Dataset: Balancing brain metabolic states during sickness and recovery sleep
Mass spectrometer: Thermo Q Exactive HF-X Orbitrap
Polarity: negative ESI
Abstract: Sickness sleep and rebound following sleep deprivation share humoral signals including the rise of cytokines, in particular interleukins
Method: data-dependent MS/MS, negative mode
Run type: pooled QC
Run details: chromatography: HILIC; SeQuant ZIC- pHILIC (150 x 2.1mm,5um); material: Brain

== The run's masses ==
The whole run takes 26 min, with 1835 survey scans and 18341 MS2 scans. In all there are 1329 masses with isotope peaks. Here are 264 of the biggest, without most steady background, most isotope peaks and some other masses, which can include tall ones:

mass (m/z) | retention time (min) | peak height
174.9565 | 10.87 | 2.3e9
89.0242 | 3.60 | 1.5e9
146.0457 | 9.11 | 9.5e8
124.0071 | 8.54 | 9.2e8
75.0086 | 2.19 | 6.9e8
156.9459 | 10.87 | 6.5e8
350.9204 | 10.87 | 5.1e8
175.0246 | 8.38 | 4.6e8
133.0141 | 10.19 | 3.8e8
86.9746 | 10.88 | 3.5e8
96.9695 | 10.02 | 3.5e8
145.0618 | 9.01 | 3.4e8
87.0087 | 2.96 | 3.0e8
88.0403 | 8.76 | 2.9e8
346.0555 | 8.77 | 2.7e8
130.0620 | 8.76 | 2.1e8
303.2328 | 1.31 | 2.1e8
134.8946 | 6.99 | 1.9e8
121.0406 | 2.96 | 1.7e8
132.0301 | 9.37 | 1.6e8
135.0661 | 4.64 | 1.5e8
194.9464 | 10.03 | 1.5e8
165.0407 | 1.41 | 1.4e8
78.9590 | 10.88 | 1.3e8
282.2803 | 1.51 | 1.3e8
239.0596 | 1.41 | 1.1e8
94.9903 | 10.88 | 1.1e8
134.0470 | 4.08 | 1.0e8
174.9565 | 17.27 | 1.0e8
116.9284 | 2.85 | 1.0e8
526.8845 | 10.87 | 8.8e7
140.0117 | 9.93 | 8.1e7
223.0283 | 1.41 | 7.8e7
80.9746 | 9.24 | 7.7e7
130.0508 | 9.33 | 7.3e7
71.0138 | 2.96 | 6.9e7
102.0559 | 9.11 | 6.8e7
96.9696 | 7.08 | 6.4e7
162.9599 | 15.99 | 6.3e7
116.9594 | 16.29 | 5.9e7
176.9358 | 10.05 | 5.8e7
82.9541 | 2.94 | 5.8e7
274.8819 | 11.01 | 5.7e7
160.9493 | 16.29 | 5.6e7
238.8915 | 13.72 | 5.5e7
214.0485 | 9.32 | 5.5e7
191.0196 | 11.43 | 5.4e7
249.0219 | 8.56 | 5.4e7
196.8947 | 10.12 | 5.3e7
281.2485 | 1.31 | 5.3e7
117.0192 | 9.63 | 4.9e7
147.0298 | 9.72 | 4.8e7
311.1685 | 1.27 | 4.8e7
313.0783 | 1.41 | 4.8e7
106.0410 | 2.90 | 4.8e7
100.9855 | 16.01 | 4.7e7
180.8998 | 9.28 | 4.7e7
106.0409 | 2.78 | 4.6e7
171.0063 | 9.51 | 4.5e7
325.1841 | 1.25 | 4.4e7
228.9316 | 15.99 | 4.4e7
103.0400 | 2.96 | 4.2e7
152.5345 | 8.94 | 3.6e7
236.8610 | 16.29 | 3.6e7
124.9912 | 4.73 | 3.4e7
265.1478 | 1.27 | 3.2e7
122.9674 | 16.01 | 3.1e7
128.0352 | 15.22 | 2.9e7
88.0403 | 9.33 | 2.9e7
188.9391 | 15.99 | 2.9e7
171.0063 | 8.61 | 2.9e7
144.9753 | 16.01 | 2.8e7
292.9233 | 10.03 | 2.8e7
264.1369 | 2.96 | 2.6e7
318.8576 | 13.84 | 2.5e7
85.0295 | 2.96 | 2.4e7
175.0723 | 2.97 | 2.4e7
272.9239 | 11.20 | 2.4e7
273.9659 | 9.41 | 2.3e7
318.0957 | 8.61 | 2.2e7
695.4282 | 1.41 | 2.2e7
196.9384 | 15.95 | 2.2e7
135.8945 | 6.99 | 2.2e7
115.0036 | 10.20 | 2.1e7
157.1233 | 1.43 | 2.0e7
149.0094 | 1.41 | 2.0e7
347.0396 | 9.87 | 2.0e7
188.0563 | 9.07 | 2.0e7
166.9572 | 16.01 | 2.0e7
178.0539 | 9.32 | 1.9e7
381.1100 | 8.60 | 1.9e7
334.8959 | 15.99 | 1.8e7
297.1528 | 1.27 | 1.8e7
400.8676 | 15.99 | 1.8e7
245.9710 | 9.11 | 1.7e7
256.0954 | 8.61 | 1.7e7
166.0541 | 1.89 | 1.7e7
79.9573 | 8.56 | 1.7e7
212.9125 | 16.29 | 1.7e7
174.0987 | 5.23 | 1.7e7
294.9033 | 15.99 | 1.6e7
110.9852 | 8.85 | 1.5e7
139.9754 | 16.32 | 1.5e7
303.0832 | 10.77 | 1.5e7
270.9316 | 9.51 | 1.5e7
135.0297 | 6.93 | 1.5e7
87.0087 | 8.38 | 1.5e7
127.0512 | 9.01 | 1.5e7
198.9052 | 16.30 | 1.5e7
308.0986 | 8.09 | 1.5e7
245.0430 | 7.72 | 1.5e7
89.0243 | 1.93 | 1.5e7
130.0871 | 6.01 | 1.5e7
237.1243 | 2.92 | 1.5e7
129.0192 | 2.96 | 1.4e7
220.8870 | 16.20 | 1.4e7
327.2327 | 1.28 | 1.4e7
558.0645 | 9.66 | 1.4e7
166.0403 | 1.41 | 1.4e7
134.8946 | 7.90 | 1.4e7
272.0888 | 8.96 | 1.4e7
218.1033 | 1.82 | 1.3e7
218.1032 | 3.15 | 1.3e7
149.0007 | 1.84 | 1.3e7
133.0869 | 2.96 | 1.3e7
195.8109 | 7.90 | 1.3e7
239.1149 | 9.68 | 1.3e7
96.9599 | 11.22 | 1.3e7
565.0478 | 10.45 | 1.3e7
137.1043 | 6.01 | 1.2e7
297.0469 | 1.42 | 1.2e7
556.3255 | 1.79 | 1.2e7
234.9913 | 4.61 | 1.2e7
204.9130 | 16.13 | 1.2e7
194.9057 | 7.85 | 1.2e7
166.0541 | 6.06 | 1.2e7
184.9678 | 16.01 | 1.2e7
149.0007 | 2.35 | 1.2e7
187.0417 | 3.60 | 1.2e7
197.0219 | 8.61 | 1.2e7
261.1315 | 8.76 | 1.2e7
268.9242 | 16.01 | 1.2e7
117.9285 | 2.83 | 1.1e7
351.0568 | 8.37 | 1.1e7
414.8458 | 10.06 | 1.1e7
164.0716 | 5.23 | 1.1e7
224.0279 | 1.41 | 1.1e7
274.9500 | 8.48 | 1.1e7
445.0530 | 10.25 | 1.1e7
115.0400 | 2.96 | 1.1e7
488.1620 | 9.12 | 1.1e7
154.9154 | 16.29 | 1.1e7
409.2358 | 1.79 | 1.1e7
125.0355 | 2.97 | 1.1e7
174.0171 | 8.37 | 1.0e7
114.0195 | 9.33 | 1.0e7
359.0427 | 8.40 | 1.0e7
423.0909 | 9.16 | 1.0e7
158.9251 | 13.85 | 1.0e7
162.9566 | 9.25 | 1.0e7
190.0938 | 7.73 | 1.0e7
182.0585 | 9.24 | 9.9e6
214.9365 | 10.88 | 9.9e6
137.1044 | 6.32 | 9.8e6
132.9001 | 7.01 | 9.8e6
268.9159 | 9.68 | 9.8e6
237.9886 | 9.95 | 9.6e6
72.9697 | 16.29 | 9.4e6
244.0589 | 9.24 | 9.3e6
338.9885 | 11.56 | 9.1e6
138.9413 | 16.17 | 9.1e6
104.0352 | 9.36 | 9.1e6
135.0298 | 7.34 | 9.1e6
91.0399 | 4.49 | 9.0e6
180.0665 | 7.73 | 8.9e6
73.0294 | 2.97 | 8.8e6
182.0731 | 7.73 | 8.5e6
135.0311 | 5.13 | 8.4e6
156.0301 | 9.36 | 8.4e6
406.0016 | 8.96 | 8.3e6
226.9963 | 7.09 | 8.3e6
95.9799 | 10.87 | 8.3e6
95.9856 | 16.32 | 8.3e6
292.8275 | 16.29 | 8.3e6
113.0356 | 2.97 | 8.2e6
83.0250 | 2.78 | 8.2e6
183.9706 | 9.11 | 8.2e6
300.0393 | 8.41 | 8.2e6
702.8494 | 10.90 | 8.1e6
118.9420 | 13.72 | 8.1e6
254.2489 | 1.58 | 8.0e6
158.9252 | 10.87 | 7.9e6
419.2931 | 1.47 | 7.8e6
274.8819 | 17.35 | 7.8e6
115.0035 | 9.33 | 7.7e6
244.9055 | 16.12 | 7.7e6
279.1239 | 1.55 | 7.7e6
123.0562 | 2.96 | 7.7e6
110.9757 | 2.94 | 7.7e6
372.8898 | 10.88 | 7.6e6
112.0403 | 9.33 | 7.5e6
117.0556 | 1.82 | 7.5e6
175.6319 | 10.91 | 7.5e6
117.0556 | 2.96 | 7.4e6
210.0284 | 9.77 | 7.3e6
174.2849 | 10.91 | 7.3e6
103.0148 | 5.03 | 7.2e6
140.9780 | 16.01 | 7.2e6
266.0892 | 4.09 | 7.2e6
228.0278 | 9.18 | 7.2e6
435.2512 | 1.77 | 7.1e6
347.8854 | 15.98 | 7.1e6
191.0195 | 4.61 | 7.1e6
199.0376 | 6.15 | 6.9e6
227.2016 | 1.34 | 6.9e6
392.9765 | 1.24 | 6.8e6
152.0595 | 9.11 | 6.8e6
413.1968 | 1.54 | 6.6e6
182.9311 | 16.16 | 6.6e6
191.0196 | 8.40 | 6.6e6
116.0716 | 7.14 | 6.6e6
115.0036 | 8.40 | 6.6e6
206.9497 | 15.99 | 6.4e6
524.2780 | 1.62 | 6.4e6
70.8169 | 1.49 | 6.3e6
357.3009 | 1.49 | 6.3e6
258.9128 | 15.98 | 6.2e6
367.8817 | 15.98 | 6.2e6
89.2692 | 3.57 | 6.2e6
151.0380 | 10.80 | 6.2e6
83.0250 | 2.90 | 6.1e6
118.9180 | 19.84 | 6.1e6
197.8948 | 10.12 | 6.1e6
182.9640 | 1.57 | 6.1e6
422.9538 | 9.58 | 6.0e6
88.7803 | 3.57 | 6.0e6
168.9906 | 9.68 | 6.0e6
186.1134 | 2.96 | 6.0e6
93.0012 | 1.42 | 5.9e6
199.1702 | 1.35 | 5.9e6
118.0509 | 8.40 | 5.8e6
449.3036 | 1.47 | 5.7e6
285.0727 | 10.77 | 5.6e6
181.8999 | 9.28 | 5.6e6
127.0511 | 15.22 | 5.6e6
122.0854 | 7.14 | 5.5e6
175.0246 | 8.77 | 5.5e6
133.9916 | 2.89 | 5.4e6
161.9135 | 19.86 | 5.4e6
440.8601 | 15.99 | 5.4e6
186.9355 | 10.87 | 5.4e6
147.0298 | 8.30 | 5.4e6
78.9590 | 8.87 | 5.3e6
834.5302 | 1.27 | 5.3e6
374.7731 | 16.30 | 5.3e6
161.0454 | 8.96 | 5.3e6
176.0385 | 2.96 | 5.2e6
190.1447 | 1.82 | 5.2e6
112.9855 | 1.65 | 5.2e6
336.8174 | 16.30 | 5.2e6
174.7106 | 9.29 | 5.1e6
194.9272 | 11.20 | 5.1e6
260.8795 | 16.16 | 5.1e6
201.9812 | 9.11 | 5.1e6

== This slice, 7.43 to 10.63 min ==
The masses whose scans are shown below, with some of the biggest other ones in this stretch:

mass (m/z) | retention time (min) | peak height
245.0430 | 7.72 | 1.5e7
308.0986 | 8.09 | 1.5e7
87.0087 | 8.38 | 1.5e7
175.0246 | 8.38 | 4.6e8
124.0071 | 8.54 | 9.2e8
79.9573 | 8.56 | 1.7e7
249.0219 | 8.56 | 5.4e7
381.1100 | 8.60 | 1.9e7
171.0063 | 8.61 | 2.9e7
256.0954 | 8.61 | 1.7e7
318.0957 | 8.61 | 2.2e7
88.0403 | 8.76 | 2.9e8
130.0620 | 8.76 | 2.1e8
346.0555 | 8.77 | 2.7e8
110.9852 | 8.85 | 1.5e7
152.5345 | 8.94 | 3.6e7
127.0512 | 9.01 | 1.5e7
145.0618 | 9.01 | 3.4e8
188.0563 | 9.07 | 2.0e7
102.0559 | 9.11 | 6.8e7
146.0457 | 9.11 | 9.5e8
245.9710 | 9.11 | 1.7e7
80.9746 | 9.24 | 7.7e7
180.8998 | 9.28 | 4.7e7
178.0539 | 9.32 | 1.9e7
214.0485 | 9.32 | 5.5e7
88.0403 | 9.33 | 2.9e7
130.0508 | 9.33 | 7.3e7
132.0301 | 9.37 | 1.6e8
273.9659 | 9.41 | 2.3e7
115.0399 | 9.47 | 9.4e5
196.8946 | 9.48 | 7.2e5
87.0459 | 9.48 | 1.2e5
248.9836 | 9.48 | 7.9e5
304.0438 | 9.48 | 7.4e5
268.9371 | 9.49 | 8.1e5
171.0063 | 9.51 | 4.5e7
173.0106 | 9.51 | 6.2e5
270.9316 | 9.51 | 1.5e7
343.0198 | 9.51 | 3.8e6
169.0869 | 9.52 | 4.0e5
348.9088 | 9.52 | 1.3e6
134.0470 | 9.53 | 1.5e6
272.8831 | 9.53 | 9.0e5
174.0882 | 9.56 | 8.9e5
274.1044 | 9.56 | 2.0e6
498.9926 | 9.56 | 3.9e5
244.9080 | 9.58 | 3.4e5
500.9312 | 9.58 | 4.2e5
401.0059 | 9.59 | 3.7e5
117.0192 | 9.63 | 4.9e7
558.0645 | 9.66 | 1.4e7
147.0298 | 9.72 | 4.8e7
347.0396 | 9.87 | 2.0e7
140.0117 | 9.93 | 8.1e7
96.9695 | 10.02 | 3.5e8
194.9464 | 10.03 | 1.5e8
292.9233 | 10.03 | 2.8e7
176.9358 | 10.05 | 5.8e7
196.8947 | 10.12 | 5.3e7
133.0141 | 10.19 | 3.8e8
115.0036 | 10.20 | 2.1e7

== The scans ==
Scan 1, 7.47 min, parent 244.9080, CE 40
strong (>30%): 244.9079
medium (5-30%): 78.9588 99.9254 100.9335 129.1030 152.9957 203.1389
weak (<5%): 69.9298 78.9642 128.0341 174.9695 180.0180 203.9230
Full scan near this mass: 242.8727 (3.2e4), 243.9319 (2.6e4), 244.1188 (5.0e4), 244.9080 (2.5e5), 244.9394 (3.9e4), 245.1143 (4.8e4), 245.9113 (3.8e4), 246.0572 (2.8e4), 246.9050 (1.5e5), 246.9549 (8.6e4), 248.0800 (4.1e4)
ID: Ion formula probably C8Cl3N2O-.

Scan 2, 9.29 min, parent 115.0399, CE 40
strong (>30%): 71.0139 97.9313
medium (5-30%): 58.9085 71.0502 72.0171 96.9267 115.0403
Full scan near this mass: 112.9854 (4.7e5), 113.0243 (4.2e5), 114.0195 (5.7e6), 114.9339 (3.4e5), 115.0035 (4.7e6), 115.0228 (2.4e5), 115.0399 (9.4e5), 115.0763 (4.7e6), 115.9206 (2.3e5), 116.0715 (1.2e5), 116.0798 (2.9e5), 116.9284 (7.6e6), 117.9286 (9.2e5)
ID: Likely formula C5H8O3 ([M-H]-, ion C5H7O3-). Estimated probability 0.95.
Peak assignments: 71.0139 C3H3O2-; 71.0502 C4H7O-; 115.0403 C5H7O3- (precursor)
Chance of each structure for C5H8O3 [M-H]-: Hydroxyethyl acrylate, C=CC(=O)OCCO (27%); 3-hydroxycyclobutane-1-carboxylic acid, O=C(O)C1CC(O)C1 (10%); 3-ethenoxypropanoic acid, C=COCCC(=O)O (8%); allyl lactate, C=COC(=O)C(C)O (6%); 4-methyloxetane-2-carboxylic acid, CC1CC(C(=O)O)O1 (5%); none of these (44%)

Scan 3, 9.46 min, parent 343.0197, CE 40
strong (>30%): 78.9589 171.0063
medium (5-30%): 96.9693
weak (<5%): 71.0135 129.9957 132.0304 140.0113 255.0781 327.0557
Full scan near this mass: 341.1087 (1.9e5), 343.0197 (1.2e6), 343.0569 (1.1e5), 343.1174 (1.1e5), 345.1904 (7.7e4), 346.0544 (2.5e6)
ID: Ion formula probably C6H17O12P2-. Estimated probability 0.86.
Peak assignments: 78.9589 O3P-; 96.9693 H2O4P-; 171.0063 C3H8O6P-

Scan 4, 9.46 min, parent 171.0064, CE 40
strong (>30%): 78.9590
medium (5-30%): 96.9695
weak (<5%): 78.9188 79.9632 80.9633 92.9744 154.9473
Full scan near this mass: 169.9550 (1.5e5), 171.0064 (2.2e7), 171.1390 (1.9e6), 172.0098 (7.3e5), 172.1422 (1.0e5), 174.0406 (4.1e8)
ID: Composition C3H8O6P-; not identified further. Estimated probability 1.00.
Peak assignments: 78.9590 O3P-; 96.9695 H2O4P-

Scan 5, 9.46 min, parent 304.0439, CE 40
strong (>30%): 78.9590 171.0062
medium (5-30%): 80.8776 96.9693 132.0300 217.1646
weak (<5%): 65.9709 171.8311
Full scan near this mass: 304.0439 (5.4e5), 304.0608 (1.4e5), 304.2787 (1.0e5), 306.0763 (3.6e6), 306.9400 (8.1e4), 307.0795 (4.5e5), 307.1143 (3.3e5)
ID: Likely formula C6H14NO8P ([M+HCOO]-, ion C7H15NO10P-). This ion alone may not settle the call. Estimated probability 0.81.
Peak assignments: 78.9590 O3P-; 96.9693 H2O4P-; 132.0300 C4H6NO4-; 171.0062 C3H8O6P-

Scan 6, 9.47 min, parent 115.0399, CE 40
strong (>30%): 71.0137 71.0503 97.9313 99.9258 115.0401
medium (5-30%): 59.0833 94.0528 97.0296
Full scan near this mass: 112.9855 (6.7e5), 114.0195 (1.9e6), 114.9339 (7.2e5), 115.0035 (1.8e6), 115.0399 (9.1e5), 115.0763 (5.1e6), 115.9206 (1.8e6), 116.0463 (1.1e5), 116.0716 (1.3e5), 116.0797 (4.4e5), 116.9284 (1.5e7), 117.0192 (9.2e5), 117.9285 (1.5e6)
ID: Composition C5H7O3-; not identified further. The spectrum may be mixed.

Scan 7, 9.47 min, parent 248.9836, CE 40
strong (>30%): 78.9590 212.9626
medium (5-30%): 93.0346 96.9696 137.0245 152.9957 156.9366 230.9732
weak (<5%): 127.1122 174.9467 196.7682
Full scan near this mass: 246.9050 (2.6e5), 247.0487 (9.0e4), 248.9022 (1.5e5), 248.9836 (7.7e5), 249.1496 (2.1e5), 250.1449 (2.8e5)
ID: Reads as inorganic or metal-containing ion. Estimated probability 0.80.

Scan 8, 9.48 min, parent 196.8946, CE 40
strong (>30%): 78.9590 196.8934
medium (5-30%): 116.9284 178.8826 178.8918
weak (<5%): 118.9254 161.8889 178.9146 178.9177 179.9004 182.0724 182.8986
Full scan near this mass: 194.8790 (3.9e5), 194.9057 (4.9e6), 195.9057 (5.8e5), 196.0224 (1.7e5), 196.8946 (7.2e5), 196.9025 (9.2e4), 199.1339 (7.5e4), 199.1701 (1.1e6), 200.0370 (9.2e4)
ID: Reads as inorganic or metal-containing ion. Estimated probability 0.80.

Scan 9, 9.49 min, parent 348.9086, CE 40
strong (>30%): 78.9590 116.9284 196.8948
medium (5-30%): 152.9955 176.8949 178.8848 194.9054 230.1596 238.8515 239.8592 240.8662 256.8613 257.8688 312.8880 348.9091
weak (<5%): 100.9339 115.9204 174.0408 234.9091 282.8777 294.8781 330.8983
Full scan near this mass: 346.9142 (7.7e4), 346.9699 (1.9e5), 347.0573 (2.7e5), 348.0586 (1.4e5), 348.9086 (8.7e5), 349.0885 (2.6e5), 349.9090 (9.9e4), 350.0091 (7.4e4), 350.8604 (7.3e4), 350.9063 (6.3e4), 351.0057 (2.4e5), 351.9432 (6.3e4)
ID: Reads as inorganic or metal-containing ion. Estimated probability 0.80.

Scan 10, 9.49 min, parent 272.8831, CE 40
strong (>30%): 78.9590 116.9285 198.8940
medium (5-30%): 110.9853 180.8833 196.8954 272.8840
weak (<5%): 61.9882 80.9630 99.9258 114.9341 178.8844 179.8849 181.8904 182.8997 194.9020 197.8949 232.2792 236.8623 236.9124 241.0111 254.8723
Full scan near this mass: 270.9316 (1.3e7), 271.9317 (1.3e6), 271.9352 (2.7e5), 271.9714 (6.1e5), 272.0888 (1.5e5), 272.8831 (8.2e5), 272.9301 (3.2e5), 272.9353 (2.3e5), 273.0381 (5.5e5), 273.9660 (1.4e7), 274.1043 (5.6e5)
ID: Reads as inorganic or metal-containing ion. Estimated probability 0.80. The spectrum may be mixed.

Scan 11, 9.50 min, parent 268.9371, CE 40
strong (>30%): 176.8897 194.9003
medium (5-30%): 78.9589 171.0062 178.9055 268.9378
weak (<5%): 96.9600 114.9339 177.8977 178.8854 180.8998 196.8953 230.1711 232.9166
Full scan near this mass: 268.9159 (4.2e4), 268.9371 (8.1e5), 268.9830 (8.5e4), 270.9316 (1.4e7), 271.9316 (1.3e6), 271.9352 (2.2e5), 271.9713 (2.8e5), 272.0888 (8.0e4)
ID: Reads as inorganic or metal-containing ion. Estimated probability 0.80.

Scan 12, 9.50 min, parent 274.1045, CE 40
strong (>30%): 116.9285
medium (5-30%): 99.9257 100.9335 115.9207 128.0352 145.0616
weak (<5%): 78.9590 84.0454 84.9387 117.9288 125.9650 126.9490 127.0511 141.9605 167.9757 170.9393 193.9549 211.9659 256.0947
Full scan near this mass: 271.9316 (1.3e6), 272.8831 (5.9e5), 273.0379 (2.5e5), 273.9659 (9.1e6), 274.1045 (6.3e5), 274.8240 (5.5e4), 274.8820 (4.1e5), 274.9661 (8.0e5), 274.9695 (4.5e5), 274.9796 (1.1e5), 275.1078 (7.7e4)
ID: Ion formula probably C10H16N3O6-. This ion alone may not settle the call. Much of the strong signal is not assigned to this ion. The spectrum may be mixed.

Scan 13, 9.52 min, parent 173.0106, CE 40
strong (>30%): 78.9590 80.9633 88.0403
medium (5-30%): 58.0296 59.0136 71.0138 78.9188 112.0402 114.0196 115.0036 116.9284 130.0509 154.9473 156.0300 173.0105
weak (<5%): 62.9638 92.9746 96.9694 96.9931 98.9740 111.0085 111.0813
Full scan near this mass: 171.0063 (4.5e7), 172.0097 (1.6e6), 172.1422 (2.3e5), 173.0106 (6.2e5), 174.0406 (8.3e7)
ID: Fragments with one fitting formula: 115.0036 C4H3O4-, 112.0402 C5H6NO2-, 71.0138 C3H3O2-, 59.0136 C2H3O2-, 58.0296 C2H4NO-.

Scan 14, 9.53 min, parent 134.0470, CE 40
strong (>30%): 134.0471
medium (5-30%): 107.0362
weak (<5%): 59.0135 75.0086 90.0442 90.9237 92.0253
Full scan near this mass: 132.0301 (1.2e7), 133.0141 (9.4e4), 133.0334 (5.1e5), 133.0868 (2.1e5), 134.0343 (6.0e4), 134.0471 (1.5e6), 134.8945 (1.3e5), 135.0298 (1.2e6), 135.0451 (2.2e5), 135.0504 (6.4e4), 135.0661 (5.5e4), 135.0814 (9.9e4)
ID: Composition C5H4N5-; not identified further. Estimated probability 1.00.
Peak assignments: 92.0253 C4H2N3-; 107.0362 C4H3N4-; 134.0471 C5H4N5- (precursor)

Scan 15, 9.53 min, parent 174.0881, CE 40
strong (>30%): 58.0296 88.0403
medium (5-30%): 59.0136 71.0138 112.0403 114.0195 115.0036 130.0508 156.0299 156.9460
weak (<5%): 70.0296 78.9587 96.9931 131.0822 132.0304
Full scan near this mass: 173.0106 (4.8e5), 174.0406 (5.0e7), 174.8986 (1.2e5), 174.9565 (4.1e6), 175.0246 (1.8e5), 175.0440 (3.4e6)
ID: Likely Citrulline, NC(=O)NCCCC(N)C(=O)O (C6H13N3O3, [M-H]-). Estimated probability 0.72. Class: Carboxylic acids and derivatives. The spectrum may be mixed.
Peak assignments: 58.0296 C2H4NO-; 59.0136 C2H3O2- acetate or sugar cross-ring ion; 71.0138 C3H3O2-; 88.0403 C3H6NO2-; 112.0403 C5H6NO2-; 114.0195 C4H4NO3-; 130.0508 C5H8NO3-; 131.0822 C5H11N2O2-
Chance of each structure for C6H13N3O3 [M-H]-: Citrulline, NC(=O)NCCCC(N)C(=O)O (72%); none of these (28%)

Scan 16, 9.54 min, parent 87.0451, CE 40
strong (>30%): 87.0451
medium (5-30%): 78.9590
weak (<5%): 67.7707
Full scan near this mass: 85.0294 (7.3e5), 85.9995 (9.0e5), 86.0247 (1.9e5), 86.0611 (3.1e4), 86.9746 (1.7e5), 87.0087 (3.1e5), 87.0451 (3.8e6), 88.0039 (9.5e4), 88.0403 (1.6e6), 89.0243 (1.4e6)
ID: Composition C4H7O2-; not identified further. This ion alone may not settle the call.

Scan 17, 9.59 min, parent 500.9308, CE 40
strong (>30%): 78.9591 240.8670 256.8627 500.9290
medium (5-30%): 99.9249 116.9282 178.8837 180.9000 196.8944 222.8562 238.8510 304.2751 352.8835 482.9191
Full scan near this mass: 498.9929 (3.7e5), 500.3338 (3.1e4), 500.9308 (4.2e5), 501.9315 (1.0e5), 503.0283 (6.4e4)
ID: Reads as inorganic or metal-containing ion. Estimated probability 0.65.

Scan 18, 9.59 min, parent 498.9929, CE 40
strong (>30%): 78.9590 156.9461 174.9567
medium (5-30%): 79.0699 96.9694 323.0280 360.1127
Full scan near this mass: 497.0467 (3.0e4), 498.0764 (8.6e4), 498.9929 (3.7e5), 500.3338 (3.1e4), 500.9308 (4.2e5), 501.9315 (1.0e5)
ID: Reads as inorganic or metal-containing ion. Estimated probability 0.80.

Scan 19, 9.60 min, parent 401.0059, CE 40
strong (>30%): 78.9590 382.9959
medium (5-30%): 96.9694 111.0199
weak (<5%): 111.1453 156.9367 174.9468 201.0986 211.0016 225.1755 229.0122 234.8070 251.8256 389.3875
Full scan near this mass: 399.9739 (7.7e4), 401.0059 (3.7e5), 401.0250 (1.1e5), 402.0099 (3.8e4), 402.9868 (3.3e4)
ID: Formula candidates: C10H14N2O11PS- 0.18; C12H11N4O8P2- 0.10. Mass differences fit H2O to 382.9959. Fragments with one fitting formula: 111.0199 C4H3N2O2-.

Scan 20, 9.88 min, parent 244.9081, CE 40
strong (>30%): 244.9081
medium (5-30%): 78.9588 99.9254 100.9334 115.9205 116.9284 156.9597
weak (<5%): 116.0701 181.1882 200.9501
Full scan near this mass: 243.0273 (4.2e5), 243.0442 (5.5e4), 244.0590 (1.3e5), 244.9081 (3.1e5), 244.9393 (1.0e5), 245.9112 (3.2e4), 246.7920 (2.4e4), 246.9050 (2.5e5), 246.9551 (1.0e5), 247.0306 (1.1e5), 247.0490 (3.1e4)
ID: Reads as inorganic or metal-containing ion. Estimated probability 0.65.

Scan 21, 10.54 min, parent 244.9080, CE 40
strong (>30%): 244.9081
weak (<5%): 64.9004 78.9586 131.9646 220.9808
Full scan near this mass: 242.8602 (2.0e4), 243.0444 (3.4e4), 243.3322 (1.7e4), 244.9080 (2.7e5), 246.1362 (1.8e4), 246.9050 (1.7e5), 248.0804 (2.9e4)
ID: Ion formula probably C8Cl3N2O-.

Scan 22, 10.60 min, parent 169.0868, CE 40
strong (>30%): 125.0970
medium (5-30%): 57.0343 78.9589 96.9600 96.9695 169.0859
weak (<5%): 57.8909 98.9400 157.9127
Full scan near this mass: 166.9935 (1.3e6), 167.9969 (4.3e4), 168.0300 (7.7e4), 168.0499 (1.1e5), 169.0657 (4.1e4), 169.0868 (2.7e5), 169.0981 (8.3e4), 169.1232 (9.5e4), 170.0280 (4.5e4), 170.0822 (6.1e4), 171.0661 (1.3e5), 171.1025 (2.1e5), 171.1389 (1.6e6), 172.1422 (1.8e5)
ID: Formula candidates: C9H13O3- 0.66. If right, neutral C9H14O3, [M-H]-. Assuming C9H13O3-: fragment formulas: 125.0970 C8H13O-, 57.0343 C3H5O-. Mass differences fit CO2 to 125.0970.

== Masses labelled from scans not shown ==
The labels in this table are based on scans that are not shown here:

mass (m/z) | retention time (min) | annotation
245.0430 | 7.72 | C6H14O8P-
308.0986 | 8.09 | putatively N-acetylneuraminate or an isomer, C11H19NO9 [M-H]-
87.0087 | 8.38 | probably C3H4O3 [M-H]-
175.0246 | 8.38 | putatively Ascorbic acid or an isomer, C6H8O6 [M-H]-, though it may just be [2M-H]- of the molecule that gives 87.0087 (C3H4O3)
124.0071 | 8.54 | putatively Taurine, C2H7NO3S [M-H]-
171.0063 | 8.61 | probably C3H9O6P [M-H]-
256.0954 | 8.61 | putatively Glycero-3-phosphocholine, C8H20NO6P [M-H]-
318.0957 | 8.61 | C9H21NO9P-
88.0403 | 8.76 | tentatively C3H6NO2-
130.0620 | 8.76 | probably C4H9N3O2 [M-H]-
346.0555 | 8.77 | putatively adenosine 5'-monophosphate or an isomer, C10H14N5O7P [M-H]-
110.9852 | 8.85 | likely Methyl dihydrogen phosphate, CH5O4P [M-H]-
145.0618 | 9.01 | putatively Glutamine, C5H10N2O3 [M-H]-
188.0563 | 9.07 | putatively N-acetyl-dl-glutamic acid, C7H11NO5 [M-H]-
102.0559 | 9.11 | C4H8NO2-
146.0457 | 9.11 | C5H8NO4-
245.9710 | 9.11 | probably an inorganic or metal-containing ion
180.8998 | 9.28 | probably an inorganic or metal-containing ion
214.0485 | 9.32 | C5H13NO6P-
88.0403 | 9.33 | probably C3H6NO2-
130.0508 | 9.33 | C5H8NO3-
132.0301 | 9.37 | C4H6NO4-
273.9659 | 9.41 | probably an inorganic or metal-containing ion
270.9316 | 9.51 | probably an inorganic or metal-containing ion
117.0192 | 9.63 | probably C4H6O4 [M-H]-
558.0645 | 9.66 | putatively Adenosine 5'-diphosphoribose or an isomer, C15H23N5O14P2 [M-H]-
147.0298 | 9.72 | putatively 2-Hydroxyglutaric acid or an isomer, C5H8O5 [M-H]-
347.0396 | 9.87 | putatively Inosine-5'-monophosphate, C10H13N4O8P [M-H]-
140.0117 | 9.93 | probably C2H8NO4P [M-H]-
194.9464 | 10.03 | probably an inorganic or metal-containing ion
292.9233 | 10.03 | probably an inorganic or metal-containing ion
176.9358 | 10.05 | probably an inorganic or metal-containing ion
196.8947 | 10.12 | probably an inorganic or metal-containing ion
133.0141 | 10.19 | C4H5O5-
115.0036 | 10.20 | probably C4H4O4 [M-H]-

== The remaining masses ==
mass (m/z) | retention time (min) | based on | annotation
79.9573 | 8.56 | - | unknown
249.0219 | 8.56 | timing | probably [2M-H]- of the molecule that gives 124.0071 (putatively Taurine)
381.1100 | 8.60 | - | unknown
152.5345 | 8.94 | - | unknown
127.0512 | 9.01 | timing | probably [M-H-H2O]- of the molecule that gives 145.0618 (putatively Glutamine)
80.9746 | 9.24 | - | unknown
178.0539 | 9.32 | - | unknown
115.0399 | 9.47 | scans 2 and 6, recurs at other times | probably C5H8O3 [M-H]- (perhaps background, or a peak's tail)
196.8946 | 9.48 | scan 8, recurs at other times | probably an inorganic or metal-containing ion (perhaps background, or a peak's tail)
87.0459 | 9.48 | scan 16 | probably C4H7O2-
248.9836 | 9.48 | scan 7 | probably an inorganic or metal-containing ion
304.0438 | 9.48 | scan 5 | probably C6H14NO8P [M+HCOO]-
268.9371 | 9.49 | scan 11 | probably an inorganic or metal-containing ion
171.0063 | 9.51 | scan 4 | C3H8O6P-
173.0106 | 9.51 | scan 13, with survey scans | probably an isotope peak of 171.0063
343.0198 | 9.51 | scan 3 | tentatively C6H17O12P2-
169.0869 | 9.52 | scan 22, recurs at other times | unknown (perhaps background, or a peak's tail)
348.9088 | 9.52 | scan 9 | probably an inorganic or metal-containing ion
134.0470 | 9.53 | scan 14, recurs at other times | C5H4N5- (perhaps background, or a peak's tail)
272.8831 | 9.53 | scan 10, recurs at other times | probably an inorganic or metal-containing ion (perhaps background, or a peak's tail)
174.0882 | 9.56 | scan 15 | likely Citrulline, C6H13N3O3 [M-H]- (the spectrum may be mixed)
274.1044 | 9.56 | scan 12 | tentatively C10H16N3O6- (the spectrum may be mixed)
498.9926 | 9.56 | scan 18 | probably an inorganic or metal-containing ion
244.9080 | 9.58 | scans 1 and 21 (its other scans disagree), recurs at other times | tentatively C8Cl3N2O- (perhaps background, or a peak's tail)
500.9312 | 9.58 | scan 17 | probably an inorganic or metal-containing ion
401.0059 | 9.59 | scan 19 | unknown
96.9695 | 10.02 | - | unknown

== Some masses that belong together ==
- At 8.54 min, 2 masses probably come from one molecule, putatively Taurine (C2H7NO3S): 124.0071 [M-H]- and 249.0219 [2M-H]-.
- At 9.01 min, 2 masses probably come from one molecule, putatively Glutamine (C5H10N2O3): 145.0618 [M-H]- and 127.0512 [M-H-H2O]-.